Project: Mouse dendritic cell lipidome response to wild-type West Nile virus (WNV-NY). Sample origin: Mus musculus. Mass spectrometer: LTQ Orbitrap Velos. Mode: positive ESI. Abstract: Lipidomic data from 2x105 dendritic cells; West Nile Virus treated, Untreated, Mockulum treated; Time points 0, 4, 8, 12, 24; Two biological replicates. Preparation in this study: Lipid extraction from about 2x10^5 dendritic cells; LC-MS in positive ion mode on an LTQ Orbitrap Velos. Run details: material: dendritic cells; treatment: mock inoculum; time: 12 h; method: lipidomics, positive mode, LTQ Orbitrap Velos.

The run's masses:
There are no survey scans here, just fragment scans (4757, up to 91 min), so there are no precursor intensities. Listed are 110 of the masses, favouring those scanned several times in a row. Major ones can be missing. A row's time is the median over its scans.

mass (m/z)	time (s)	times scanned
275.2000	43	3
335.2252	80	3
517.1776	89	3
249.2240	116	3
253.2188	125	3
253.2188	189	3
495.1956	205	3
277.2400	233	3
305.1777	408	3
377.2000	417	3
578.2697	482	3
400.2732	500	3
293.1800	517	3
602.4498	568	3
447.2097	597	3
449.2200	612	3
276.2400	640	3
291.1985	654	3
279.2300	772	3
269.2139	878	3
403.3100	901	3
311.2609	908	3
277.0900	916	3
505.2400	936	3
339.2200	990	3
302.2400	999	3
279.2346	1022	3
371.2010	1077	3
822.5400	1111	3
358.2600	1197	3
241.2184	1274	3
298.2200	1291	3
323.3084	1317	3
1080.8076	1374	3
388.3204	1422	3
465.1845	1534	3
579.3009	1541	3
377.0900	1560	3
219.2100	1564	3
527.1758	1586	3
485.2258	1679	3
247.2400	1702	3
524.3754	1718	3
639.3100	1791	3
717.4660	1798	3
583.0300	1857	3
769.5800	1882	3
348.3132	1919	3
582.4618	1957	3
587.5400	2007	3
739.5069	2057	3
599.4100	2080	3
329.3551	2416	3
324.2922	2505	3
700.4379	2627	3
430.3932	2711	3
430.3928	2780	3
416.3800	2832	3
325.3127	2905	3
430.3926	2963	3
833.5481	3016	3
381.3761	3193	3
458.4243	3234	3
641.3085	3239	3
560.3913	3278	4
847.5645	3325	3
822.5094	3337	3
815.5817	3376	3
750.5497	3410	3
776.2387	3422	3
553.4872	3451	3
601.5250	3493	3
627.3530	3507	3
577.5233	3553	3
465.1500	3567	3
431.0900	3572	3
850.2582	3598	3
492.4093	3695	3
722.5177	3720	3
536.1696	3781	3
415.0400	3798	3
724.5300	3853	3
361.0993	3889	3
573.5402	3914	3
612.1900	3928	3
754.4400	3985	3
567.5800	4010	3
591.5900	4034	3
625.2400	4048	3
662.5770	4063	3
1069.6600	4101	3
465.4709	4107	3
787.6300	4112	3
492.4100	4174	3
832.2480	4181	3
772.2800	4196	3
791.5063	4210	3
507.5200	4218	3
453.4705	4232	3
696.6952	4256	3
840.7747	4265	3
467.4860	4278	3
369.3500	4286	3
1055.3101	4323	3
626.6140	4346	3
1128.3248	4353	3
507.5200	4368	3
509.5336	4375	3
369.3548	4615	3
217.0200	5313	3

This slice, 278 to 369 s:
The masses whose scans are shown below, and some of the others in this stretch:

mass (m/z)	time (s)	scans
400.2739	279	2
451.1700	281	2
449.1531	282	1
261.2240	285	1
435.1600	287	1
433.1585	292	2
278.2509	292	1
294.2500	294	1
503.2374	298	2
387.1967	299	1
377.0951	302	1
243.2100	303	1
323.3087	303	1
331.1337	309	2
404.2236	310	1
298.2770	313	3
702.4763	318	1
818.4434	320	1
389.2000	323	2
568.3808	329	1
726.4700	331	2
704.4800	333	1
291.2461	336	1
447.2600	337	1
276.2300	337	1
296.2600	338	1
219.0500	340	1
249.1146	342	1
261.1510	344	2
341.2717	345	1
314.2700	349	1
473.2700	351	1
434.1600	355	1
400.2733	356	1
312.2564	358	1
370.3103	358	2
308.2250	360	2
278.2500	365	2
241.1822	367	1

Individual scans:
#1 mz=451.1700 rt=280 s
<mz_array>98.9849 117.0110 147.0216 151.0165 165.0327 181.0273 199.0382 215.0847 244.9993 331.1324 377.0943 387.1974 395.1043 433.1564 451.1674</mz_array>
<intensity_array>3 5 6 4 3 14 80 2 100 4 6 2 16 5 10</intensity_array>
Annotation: Ion formula probably C19H33O8P2+.
Fragment ions:
- m/z 451.1674 C19H33O8P2+ (precursor)
- m/z 433.1564 C19H31O7P2+ (loss of H2O)
- m/z 395.1043 C15H25O8P2+ (loss of C4H8)
- m/z 377.0943 C15H23O7P2+ (loss of C4H10O)
- m/z 244.9993 C5H11O7P2+
- m/z 181.0273 C5H10O5P+
- m/z 147.0216 C5H8O3P+

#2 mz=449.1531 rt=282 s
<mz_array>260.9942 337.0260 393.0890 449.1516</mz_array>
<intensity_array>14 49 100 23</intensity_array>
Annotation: Ion formula probably C19H31O8P2+. This scan alone may not settle the call.
Fragment ions:
- m/z 449.1516 C19H31O8P2+ (precursor)
- m/z 393.0890 C15H23O8P2+ (loss of C4H8)
- m/z 337.0260 C11H15O8P2+ (loss of C8H16)
- m/z 260.9942 C5H11O8P2+ (loss of C14H20)
Candidates for C19H30O8P2 [M+H]+, with the chance of each:
- CC(C)(C)c1ccc(OP2(=O)OCC3(COP(=O)(O)OC3)CO2)c(C(C)(C)C)c1, p=32%
- something else, p=68%

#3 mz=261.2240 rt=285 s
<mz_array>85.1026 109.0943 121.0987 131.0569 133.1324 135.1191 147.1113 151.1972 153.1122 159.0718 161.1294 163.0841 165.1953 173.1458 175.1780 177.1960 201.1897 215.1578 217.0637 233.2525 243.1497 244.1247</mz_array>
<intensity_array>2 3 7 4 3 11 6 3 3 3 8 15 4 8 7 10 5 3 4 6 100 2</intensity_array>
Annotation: Unknown.

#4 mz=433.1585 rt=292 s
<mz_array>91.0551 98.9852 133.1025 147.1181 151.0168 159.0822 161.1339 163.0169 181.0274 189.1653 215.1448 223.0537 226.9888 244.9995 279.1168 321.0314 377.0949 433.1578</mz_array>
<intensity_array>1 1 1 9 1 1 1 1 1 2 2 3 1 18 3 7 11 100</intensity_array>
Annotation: Losses from the precursor: C4H8 to 377.0949. Low-mass fragments fit 161.1339 C12H17+, 147.1181 C11H15+. Tentative formulas, best first: C19H31O7P2+ 0.12.

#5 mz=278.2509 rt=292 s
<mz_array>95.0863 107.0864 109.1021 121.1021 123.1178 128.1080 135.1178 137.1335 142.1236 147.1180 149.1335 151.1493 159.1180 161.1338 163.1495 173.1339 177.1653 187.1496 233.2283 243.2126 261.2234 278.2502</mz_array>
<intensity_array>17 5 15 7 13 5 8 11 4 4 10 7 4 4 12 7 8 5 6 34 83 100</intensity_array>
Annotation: The ion is C18H32NO+.
Fragment ions:
- m/z 278.2502 C18H32NO+ (precursor)
- m/z 261.2234 C18H29O+ (loss of NH3)
- m/z 243.2126 C18H27+ (loss of H2O + NH3)
- m/z 233.2283 C17H29+ (loss of CH3NO)
- m/z 177.1653 C13H21+ (loss of C5H11NO)
- m/z 163.1495 C12H19+ (loss of C6H13NO)
- m/z 161.1338 C12H17+ (loss of C6H15NO)
- m/z 151.1493 C11H19+ (loss of C7H13NO)
- m/z 149.1335 C11H17+ (loss of C7H15NO)
- m/z 147.1180 C11H15+ (loss of C7H17NO)
- m/z 142.1236 C8H16NO+ (loss of C10H16)
- m/z 137.1335 C10H17+ (loss of C8H15NO)
- m/z 135.1178 C10H15+ (loss of C8H17NO)
- m/z 128.1080 C7H14NO+ (loss of C11H18)
- m/z 123.1178 C9H15+ (loss of C9H17NO)
- m/z 121.1021 C9H13+ (loss of C9H19NO)
- m/z 109.1021 C8H13+ (loss of C10H19NO)
- m/z 107.0864 C8H11+ (loss of C10H21NO)
- m/z 95.0863 C7H11+ (loss of C11H21NO)

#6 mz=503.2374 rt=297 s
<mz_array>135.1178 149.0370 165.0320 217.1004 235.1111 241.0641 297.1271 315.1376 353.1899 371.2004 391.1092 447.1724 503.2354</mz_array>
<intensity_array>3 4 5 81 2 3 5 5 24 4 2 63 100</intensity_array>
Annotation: Tentative formulas, best first: C24H41O7P2+ 0.51. The first would be C24H40O7P2 as [M+H]+. Under C24H41O7P2+: assigned product ions: 447.1724 C20H33O7P2+, 353.1899 C19H30O4P+, 297.1271 C15H22O4P+, 217.1004 C10H18O3P+, 165.0320 C5H10O4P+, 149.0370 C5H10O3P+.

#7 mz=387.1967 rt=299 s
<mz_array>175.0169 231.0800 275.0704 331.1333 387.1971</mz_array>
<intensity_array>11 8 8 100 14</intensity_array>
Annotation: Losses from the precursor: C4H8 to 331.1333. Tentative formulas, best first: C19H32O6P+ 0.50. Under C19H32O6P+: fragment formulas: 331.1333 C15H24O6P+, 275.0704 C11H16O6P+, 231.0800 C10H16O4P+, 175.0169 C6H8O4P+.

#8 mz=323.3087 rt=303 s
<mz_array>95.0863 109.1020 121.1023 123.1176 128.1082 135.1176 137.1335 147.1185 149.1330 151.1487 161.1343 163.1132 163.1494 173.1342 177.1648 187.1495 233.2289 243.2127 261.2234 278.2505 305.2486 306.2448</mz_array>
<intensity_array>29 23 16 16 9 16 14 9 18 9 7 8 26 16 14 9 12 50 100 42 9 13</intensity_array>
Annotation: Losses from the precursor: C2H7N to 278.2505. Low-mass fragments fit 163.1494 C12H19+, 128.1082 C7H14NO+, 123.1176 C9H15+, 121.1023 C9H13+, 109.1020 C8H13+, 95.0863 C7H11+. Tentative formulas, best first: C20H39N2O+ 0.26.

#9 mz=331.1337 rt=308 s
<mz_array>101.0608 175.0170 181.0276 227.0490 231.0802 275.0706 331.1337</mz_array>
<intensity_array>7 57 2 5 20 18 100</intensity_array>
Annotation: Ion formula probably C15H24O6P+.
Fragment ions:
- m/z 331.1337 C15H24O6P+ (precursor)
- m/z 275.0706 C11H16O6P+ (loss of C4H8)
- m/z 231.0802 C10H16O4P+ (loss of C5H8O2)
- m/z 227.0490 C10H12O4P+ (loss of C5H12O2)
- m/z 175.0170 C6H8O4P+ (loss of C9H16O2)
- m/z 101.0608 C5H9O2+
Candidates for C15H23O6P [M+H]+, with the chance of each:
- CCCCOP(=O)(OCC1(CO)COC1)Oc1ccccc1 (in silico), p=15%
- something else, p=85%

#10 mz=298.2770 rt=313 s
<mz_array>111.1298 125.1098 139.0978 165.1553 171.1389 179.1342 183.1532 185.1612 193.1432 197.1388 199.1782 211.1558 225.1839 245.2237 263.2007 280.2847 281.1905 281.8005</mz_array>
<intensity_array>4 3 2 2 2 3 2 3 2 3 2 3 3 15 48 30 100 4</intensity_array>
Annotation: Ion formula probably C18H36NO2+. Much of the strong signal is not assigned to this ion.

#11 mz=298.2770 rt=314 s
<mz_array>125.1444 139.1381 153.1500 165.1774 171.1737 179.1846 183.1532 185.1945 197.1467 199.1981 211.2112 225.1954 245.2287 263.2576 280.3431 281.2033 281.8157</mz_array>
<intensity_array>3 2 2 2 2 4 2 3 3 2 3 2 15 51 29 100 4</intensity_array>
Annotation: Ion formula probably C18H36NO2+. Much of the strong signal is not assigned to this ion.

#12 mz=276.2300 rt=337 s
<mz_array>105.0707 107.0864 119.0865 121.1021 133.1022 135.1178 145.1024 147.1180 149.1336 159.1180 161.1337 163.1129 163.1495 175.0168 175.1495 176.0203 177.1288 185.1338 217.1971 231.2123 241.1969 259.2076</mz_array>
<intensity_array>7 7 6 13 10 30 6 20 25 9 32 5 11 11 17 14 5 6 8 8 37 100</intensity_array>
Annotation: No annotation.

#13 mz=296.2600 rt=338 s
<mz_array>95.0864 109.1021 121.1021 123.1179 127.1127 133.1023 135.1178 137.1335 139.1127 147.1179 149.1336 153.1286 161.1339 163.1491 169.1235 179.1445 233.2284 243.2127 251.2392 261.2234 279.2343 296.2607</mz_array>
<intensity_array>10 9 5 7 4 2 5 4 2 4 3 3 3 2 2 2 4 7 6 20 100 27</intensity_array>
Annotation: The ion is C18H34NO2+.
Fragment ions:
- m/z 296.2607 C18H34NO2+ (precursor)
- m/z 279.2343 C18H31O2+ (loss of NH3)
- m/z 261.2234 C18H29O+ (loss of H2O + NH3)
- m/z 251.2392 C17H31O+ (loss of CH3NO)
- m/z 243.2127 C18H27+ (loss of 2 H2O + NH3)
- m/z 135.1178 C10H15+ (loss of C8H19NO2)
- m/z 127.1127 C8H15O+ (loss of C10H19NO)
- m/z 123.1179 C9H15+ (loss of C9H19NO2)
- m/z 121.1021 C9H13+ (loss of C9H21NO2)
- m/z 109.1021 C8H13+ (loss of C10H21NO2)
- m/z 95.0864 C7H11+

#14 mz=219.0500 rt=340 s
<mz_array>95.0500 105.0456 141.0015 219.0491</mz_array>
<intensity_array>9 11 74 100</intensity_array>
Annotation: Likely formula C12H10O2S ([M+H]+, ion C12H11O2S+).
Fragment ions:
- m/z 219.0491 C12H11O2S+ (precursor)
- m/z 141.0015 C6H5O2S+ (loss of C6H6)
- m/z 95.0500 C6H7O+ (loss of C6H4OS)
Candidates for C12H10O2S [M+H]+, with the chance of each:
- Diphenylsulfone, O=S(=O)(c1ccccc1)c1ccccc1, p=44%
- something else, p=56%

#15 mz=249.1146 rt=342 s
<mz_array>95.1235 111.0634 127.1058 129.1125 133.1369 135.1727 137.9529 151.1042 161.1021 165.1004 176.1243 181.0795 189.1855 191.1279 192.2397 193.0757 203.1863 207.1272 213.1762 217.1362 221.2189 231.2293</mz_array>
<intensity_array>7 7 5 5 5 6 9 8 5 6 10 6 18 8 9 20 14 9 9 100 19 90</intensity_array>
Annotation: Ion formula probably C14H17O4+. This scan alone may not settle the call. Much of the strong signal is not assigned to this ion.

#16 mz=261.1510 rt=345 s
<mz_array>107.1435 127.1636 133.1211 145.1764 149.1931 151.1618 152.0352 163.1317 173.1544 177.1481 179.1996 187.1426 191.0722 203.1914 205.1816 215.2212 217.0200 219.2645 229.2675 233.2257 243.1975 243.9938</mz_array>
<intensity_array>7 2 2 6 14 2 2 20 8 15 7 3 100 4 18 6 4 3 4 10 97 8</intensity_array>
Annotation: Ion formula probably C16H21O3+. Much of the strong signal is not assigned to this ion.

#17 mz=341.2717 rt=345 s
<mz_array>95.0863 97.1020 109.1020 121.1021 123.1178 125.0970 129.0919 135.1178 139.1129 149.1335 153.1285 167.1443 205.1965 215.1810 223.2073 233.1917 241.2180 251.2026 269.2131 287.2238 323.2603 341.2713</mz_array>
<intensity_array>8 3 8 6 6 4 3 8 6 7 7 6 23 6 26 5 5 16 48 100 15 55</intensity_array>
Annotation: Ion formula probably C20H37O4+. This spectrum alone may not be enough to confirm it.
Fragment ions:
- m/z 341.2713 C20H37O4+ (precursor)
- m/z 323.2603 C20H35O3+ (loss of H2O)
- m/z 287.2238 C16H31O4+ (loss of C4H6)
- m/z 269.2131 C16H29O3+ (loss of C4H8O)
- m/z 251.2026 C16H27O2+ (loss of C4H10O2)
- m/z 241.2180 C15H29O2+ (loss of C5H8O2)
- m/z 223.2073 C15H27O+ (loss of C5H10O3)
- m/z 205.1965 C15H25+ (loss of C5H12O4)
- m/z 167.1443 C11H19O+ (loss of C9H18O3)
- m/z 153.1285 C10H17O+ (loss of C10H20O3)
- m/z 149.1335 C11H17+ (loss of C9H20O4)
- m/z 139.1129 C9H15O+
- m/z 135.1178 C10H15+
- m/z 125.0970 C8H13O+
- m/z 123.1178 C9H15+
- m/z 121.1021 C9H13+
- m/z 109.1020 C8H13+
- m/z 95.0863 C7H11+

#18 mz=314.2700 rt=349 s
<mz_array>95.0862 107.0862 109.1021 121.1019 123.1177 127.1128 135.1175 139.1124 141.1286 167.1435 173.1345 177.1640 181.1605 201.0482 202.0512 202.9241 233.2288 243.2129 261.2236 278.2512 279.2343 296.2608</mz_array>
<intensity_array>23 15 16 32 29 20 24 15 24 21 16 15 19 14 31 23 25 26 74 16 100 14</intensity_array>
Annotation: The ion is C18H36NO3+.
Fragment ions:
- m/z 296.2608 C18H34NO2+ (loss of H2O)
- m/z 279.2343 C18H31O2+ (loss of H2O + NH3)
- m/z 261.2236 C18H29O+ (loss of 2 H2O + NH3)
- m/z 243.2129 C18H27+
- m/z 233.2288 C17H29+
- m/z 181.1605 C12H21O+ (loss of C6H15NO2)
- m/z 167.1435 C11H19O+ (loss of C7H17NO2)
- m/z 141.1286 C9H17O+ (loss of C9H19NO2)
- m/z 139.1124 C9H15O+ (loss of C9H21NO2)
- m/z 135.1175 C10H15+
- m/z 127.1128 C8H15O+ (loss of C10H21NO2)
- m/z 123.1177 C9H15+ (loss of C9H21NO3)
- m/z 121.1019 C9H13+
- m/z 109.1021 C8H13+
- m/z 107.0862 C8H11+
- m/z 95.0862 C7H11+

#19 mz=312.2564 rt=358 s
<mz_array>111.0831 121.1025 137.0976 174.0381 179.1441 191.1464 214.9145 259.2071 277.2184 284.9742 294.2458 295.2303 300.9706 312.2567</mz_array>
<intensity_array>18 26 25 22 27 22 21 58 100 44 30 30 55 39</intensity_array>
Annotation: The ion is C18H34NO3+.
Fragment ions:
- m/z 312.2567 C18H34NO3+ (precursor)
- m/z 294.2458 C18H32NO2+ (loss of H2O)
- m/z 277.2184 C18H29O2+ (loss of H2O + NH3)
- m/z 259.2071 C18H27O+ (loss of 2 H2O + NH3)
- m/z 179.1441 C12H19O+ (loss of C6H15NO2)
- m/z 137.0976 C9H13O+ (loss of C9H21NO2)
- m/z 121.1025 C9H13+ (loss of C9H21NO3)
Candidates for C18H30O3 [M+NH4]+, with the chance of each:
- 8-(5-hexylfuran-2-yl)octanoic acid, CCCCCCc1ccc(CCCCCCCC(=O)O)o1, p=17%
- something else, p=83%

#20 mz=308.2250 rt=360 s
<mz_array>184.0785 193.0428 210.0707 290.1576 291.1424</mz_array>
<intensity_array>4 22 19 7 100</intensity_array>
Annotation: Ion formula probably C18H30NO3+. Much of the strong signal is not assigned to this ion.

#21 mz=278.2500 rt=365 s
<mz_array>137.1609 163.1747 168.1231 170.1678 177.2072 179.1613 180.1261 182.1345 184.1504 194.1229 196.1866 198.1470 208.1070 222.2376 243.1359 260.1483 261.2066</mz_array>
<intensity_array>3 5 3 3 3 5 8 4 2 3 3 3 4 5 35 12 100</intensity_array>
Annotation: The ion is C18H32NO+. This scan alone may not settle the call.

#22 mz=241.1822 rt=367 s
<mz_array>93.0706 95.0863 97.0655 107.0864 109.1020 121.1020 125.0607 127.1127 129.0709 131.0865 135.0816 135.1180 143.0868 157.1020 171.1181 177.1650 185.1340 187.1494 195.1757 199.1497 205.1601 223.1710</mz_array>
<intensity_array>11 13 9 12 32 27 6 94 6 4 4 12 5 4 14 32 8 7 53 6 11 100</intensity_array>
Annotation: The ion is C14H25O3+.
Fragment ions:
- m/z 223.1710 C14H23O2+ (loss of H2O)
- m/z 205.1601 C14H21O+ (loss of 2 H2O)
- m/z 195.1757 C13H23O+ (loss of CH2O2)
- m/z 187.1494 C14H19+ (loss of 3 H2O)
- m/z 177.1650 C13H21+ (loss of CH2O2 + H2O)
- m/z 171.1181 C13H15+
- m/z 143.0868 C11H11+
- m/z 135.1180 C10H15+ (loss of C4H10O3)
- m/z 131.0865 C10H11+
- m/z 129.0709 C10H9+
- m/z 127.1127 C8H15O+ (loss of C6H10O2)
- m/z 125.0607 C7H9O2+ (loss of C7H16O)
- m/z 121.1020 C9H13+ (loss of C5H12O3)
- m/z 109.1020 C8H13+ (loss of C6H12O3)
- m/z 107.0864 C8H11+ (loss of C6H14O3)
- m/z 97.0655 C6H9O+ (loss of C8H16O2)
- m/z 95.0863 C7H11+ (loss of C7H14O3)
- m/z 93.0706 C7H9+ (loss of C7H16O3)

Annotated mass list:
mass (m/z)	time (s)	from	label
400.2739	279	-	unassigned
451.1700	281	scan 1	tentatively C19H33O8P2+
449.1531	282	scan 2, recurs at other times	tentatively C19H31O8P2+ (perhaps background, or a peak's tail)
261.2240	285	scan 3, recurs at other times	unassigned (perhaps background, or a peak's tail)
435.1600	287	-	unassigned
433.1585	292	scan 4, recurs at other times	unassigned (perhaps background, or a peak's tail)
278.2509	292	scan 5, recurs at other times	C18H32NO+ (perhaps background, or a peak's tail)
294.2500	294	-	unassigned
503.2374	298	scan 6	unassigned
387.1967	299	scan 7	unassigned
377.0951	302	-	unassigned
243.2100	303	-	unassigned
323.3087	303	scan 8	unassigned
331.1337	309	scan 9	tentatively C15H24O6P+
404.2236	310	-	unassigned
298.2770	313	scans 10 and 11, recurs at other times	tentatively C18H36NO2+ (the spectrum may be mixed) (perhaps background, or a peak's tail)
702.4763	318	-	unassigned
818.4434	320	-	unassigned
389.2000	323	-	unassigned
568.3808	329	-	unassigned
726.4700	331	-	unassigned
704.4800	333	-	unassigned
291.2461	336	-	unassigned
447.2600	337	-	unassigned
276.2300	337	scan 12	unassigned
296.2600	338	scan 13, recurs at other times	C18H34NO2+ (perhaps background, or a peak's tail)
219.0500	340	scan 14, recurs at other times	probably C12H10O2S [M+H]+ (perhaps background, or a peak's tail)
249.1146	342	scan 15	tentatively C14H17O4+ (the spectrum may be mixed)
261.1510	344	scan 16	tentatively C16H21O3+ (the spectrum may be mixed)
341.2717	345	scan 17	tentatively C20H37O4+
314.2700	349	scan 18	C18H36NO3+
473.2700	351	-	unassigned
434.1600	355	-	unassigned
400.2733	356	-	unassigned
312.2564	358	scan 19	C18H34NO3+
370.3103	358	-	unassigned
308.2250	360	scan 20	tentatively C18H30NO3+ (the spectrum may be mixed)
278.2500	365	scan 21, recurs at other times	probably C18H32NO+ (perhaps background, or a peak's tail)
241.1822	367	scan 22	C14H25O3+